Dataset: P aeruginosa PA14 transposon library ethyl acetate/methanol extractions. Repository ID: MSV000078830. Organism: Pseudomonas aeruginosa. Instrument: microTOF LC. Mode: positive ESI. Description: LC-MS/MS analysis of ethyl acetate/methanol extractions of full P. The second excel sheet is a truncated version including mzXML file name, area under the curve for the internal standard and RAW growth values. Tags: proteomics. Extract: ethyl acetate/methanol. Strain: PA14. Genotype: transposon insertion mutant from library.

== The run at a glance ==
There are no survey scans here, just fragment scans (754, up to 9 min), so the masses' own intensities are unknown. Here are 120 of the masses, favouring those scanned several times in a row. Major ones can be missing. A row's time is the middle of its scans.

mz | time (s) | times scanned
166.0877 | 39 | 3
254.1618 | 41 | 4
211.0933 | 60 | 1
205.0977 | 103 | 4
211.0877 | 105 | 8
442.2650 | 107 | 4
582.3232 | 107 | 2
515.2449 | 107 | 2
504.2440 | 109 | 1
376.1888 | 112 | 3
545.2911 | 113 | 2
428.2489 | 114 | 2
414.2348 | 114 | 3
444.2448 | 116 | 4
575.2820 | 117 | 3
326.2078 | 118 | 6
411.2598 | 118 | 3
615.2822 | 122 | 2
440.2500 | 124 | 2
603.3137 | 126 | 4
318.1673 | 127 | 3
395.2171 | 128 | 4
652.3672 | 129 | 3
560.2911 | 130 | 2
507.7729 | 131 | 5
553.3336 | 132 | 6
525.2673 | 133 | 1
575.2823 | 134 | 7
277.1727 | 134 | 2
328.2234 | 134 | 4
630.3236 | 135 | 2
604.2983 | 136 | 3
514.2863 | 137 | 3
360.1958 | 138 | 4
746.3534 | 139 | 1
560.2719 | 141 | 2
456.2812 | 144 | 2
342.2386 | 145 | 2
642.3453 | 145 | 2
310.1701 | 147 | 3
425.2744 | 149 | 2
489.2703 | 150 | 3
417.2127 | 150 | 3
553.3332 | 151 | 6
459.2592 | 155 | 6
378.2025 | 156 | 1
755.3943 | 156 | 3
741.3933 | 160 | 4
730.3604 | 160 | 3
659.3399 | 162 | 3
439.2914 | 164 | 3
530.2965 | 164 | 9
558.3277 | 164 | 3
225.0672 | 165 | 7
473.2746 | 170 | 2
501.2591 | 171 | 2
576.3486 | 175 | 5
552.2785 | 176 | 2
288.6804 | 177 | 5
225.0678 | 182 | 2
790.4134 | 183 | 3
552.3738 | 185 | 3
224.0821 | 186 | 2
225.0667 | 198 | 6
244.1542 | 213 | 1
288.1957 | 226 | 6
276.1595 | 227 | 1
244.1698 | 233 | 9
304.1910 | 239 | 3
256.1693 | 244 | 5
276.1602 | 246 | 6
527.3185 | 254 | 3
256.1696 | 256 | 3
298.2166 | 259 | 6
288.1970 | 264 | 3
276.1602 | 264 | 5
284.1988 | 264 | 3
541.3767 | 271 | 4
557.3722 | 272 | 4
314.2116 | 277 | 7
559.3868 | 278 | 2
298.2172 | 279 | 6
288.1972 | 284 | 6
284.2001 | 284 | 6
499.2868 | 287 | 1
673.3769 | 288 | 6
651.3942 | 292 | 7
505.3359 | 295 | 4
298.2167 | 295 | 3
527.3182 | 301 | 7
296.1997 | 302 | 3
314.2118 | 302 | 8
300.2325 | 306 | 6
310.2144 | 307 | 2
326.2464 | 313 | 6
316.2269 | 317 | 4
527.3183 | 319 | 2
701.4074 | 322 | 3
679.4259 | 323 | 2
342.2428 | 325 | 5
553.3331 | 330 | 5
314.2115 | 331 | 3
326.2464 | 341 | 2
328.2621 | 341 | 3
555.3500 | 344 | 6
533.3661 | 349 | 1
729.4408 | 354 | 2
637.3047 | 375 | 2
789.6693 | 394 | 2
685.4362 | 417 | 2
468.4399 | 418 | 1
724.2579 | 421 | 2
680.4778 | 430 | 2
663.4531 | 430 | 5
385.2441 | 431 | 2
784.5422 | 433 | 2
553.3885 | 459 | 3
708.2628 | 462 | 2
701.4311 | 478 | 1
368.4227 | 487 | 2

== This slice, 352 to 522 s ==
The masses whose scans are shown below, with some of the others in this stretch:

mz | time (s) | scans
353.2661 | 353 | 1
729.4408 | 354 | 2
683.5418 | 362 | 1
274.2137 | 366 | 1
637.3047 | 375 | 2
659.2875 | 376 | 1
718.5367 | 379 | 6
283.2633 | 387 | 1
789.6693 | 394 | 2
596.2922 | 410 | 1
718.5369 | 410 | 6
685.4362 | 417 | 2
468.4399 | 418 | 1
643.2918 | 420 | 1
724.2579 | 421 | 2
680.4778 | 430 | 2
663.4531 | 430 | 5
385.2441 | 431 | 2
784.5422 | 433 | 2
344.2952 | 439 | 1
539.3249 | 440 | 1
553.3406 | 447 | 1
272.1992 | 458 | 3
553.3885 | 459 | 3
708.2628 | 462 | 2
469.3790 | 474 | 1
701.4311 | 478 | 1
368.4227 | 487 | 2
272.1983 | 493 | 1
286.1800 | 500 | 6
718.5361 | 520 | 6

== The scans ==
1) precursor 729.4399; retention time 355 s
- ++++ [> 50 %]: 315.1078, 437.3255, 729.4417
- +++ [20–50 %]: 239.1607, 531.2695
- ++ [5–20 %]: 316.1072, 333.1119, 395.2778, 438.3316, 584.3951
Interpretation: Ion C36H66NaO13+, likely [M+Na]+ of C36H66O13; structure open. A better scan would help confirm this. (p = 0.75).
Peak formulas, by exact mass:
- 239.1607: C12H24NaO3+
- 729.4417: precursor
Chance of each structure for C36H66O13 [M+Na]+:
- CCCCCCCCCCCC(CC(=O)OC(CCCCCCC)CC(=O)O)OC1OC(C)C(O)C(O)C1OC1OC(C)C(O)C(O)C1O (in silico) (0.14)
- other (0.86)

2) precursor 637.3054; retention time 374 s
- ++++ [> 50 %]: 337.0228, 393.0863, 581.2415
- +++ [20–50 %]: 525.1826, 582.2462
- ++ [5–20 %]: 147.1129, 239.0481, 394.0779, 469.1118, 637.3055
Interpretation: Best ion formula, uncertain: C33H51O8P2+. (p = 0.58).
Peak formulas, by exact mass:
- 393.0863: C15H23O8P2+
- 469.1118: C21H27O8P2+ (C12H24 lost)
- 525.1826: C25H35O8P2+ (C8H16 lost)
- 581.2415: C29H43O8P2+ (C4H8 lost)
- 637.3055: precursor
Chance of each structure for C33H50O8P2 [M+H]+:
- CC(C)(C)c1ccc(OP2(=O)OCC3(CO2)COP(=O)(Oc2ccc(C(C)(C)C)cc2C(C)(C)C)OC3)c(C(C)(C)C)c1 (0.47)
- other (0.53)

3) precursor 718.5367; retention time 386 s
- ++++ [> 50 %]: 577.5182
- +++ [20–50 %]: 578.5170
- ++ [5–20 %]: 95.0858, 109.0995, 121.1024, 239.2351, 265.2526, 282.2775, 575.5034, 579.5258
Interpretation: Ion C39H77NO8P+, likely [M+H]+ of C39H76NO8P; structure open. (p = 0.71). Class: Glycerophospholipids. A better scan would help confirm this.
Peak formulas, by exact mass:
- 95.0858: C7H11+
- 109.0995: C8H13+
- 121.1024: C9H13+
- 239.2351: C16H31O+
- 265.2526: C18H33O+
- 282.2775: C18H36NO+
- 575.5034: C37H67O4+
- 577.5182: C37H69O4+ (C2H8NO4P lost)
- 578.5170: C36H68NO4+ (C3H9O4P lost)

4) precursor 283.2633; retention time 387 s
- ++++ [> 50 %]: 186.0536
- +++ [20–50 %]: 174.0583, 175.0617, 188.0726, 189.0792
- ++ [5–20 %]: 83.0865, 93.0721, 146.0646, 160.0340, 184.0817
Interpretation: Best ion formula, uncertain: C18H35O2+. A better scan would help confirm this. Much of the strong signal is not assigned to this ion.

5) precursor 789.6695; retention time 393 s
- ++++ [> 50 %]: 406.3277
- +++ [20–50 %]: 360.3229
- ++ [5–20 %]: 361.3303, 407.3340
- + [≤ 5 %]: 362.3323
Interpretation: Best ion formula, uncertain: C46H90N2NaO6+. (p = 0.51).
Peak formulas, by exact mass:
- 361.3303: C21H45O4+

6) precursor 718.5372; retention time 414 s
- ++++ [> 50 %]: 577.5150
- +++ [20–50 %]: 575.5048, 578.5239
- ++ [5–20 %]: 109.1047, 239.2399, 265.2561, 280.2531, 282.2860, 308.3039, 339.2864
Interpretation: Ion C39H77NO8P+, likely [M+H]+ of C39H76NO8P; structure open. (p = 0.90). Class: Glycerophospholipids. A better scan would help confirm this.
Peak formulas, by exact mass:
- 339.2864: C21H39O3+
- 575.5048: C37H67O4+
- 577.5150: C37H69O4+ (C2H8NO4P lost)
- 578.5239: C33H73NO4P+ (C6H4O4 lost)

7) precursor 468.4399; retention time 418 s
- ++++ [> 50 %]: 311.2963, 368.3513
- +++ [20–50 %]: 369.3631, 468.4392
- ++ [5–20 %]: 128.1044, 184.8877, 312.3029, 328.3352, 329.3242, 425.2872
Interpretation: [M+H]+ of C29H57NO3; a weak lead is CCCCCCCCCCCCCCCCCC(=O)OCCN1C(C)(C)CC(O)CC1(C)C or something close to it. (p = 0.69). Class: Fatty Acyls. A better scan would help confirm this.
Peak formulas, by exact mass:
- 311.2963: C20H39O2+ (C9H19NO lost)
- 368.3513: C23H46NO2+ (C6H12O lost)
- 468.4392: precursor

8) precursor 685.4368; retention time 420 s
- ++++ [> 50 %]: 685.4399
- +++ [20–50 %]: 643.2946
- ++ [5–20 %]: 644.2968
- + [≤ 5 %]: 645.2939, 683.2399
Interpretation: Ion formula C42H63NaO4P+; adduct and structure open. This ion alone may not settle the call.

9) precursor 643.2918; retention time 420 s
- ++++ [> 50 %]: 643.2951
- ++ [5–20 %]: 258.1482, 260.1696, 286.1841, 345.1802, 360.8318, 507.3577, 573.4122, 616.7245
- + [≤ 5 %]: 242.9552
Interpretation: Best ion formula, uncertain: C33H50NaO7P2+. This ion alone may not settle the call.

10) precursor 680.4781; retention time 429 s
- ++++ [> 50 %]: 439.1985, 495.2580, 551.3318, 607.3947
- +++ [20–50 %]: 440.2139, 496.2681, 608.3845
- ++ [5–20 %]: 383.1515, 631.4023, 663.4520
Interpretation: Best ion formula, uncertain: C42H67NO4P+. (p = 0.75). Class: Organic phosphoric acids and derivatives.
Peak formulas, by exact mass:
- 439.1985: C26H32O4P+
- 551.3318: C34H48O4P+ (C8H19N lost)
- 607.3947: C38H56O4P+ (C4H11N lost)
- 608.3845: C37H55NO4P+ (C5H12 lost)
- 663.4520: C42H64O4P+ (NH3 lost)

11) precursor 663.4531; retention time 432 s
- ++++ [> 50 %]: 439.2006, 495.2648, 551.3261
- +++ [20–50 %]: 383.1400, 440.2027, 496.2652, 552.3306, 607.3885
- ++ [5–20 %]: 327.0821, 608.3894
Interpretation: Likely Tris(2,4-di-tert-butylphenyl)phosphate, CC(C)(C)c1ccc(OP(=O)(Oc2ccc(C(C)(C)C)cc2C(C)(C)C)Oc2ccc(C(C)(C)C)cc2C(C)(C)C)c(C(C)(C)C)c1 (C42H63O4P, [M+H]+). (p = 0.83). Class: Organic phosphoric acids and derivatives.
Peak formulas, by exact mass:
- 383.1400: C22H24O4P+
- 439.2006: C26H32O4P+
- 495.2648: C30H40O4P+ (C12H24 lost)
- 551.3261: C34H48O4P+ (C8H16 lost)
- 607.3885: C38H56O4P+ (C4H8 lost)
Chance of each structure for C42H63O4P [M+H]+:
- Tris(2,4-di-tert-butylphenyl)phosphate, CC(C)(C)c1ccc(OP(=O)(Oc2ccc(C(C)(C)C)cc2C(C)(C)C)Oc2ccc(C(C)(C)C)cc2C(C)(C)C)c(C(C)(C)C)c1 (0.83)
- other (0.17)

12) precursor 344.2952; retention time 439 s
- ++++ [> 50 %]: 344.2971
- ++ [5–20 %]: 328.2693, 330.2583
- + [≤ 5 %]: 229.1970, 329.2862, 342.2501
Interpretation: Best ion formula, uncertain: C23H38NO+. A better scan would help confirm this.

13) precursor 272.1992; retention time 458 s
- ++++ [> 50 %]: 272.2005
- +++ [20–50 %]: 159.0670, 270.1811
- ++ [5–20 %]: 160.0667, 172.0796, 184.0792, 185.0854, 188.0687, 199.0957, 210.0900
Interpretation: Best ion formula, uncertain: C18H26NO+. A better scan would help confirm this.

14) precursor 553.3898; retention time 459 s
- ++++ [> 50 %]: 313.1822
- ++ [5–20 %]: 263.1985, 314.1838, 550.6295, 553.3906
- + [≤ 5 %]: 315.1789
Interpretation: Ion C30H58NaO5S+, likely [M+Na]+ of C30H58O5S; structure open. (p = 0.71).
Chance of each structure for C30H58O5S [M+Na]+:
- Didodecyl 3,3'-sulphinylbispropionate, CCCCCCCCCCCCOC(=O)CC[S+]([O-])CCC(=O)OCCCCCCCCCCCC (0.37)
- other (0.63)

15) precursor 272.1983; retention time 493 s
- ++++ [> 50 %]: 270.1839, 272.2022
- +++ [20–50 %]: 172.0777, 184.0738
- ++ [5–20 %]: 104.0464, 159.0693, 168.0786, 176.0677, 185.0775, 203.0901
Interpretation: Probably not a sample metabolite as such: magnesium adduct ion, MgC13H27N3Na+. A better scan would help confirm this. (p = 0.66)

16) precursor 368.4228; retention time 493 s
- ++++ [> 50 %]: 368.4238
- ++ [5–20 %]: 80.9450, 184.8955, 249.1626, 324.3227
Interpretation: Best ion formula, uncertain: C25H54N+. A better scan would help confirm this.

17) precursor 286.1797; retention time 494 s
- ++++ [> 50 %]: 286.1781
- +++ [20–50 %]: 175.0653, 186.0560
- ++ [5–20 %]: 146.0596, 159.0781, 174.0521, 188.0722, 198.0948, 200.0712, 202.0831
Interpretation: Ion C18H24NO2+, likely [M+H]+ of C18H23NO2; structure open.

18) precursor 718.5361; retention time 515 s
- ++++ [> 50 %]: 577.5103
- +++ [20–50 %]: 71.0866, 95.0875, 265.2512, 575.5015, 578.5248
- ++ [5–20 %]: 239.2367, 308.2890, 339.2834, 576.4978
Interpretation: Ion C39H77NO8P+, likely [M+H]+ of C39H76NO8P; structure open. (p = 0.84). Class: Glycerophospholipids.
Peak formulas, by exact mass:
- 71.0866: C5H11+
- 239.2367: C16H31O+
- 265.2512: C18H33O+
- 576.4978: C36H66NO4+
- 578.5248: C33H73NO4P+ (C6H4O4 lost)

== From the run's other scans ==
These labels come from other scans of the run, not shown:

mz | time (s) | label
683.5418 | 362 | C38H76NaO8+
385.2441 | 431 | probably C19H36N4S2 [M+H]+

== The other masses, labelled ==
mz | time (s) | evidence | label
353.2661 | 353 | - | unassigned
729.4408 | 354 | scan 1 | probably C36H66O13 [M+Na]+
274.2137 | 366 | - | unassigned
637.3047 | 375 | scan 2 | tentatively C33H51O8P2+
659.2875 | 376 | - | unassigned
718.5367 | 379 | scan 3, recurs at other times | probably C39H76NO8P [M+H]+ (perhaps background, or a peak's tail)
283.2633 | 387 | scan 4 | tentatively C18H35O2+ (the spectrum may be mixed)
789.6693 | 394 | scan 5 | tentatively C46H90N2NaO6+
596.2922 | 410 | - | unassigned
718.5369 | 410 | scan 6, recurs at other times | probably C39H76NO8P [M+H]+ (perhaps background, or a peak's tail)
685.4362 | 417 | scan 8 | probably C42H63NaO4P+
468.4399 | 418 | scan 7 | tentatively CCCCCCCCCCCCCCCCCC(=O)OCCN1C(C)(C)CC(O)CC1(C)C or an isomer, C29H57NO3 [M+H]+, usually a lab contaminant
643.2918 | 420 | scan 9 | tentatively C33H50NaO7P2+
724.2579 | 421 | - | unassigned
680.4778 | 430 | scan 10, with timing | probably [M+NH4]+ of the molecule that gives 663.4531 (likely Tris(2,4-di-tert-butylphenyl)phosphate), usually a lab contaminant
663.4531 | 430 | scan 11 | likely Tris(2,4-di-tert-butylphenyl)phosphate, C42H63O4P [M+H]+, usually a lab contaminant
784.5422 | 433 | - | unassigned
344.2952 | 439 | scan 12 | tentatively C23H38NO+
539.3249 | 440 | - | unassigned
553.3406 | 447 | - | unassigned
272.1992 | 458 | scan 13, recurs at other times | tentatively C18H26NO+ (perhaps background, or a peak's tail)
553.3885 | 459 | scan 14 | probably C30H58O5S [M+Na]+
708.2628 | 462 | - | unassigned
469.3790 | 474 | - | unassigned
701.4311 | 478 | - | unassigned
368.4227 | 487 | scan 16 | tentatively C25H54N+
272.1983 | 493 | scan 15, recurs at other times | probably a magnesium adduct ion (perhaps background, or a peak's tail)
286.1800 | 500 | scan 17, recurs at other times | probably C18H23NO2 [M+H]+ (perhaps background, or a peak's tail)
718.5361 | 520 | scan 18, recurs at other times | probably C39H76NO8P [M+H]+ (perhaps background, or a peak's tail)

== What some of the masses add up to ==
- At 430 s, 2 masses probably come from one molecule, likely Tris(2,4-di-tert-butylphenyl)phosphate (C42H63O4P), usually a lab contaminant: 663.4531 [M+H]+ and 680.4778 [M+NH4]+.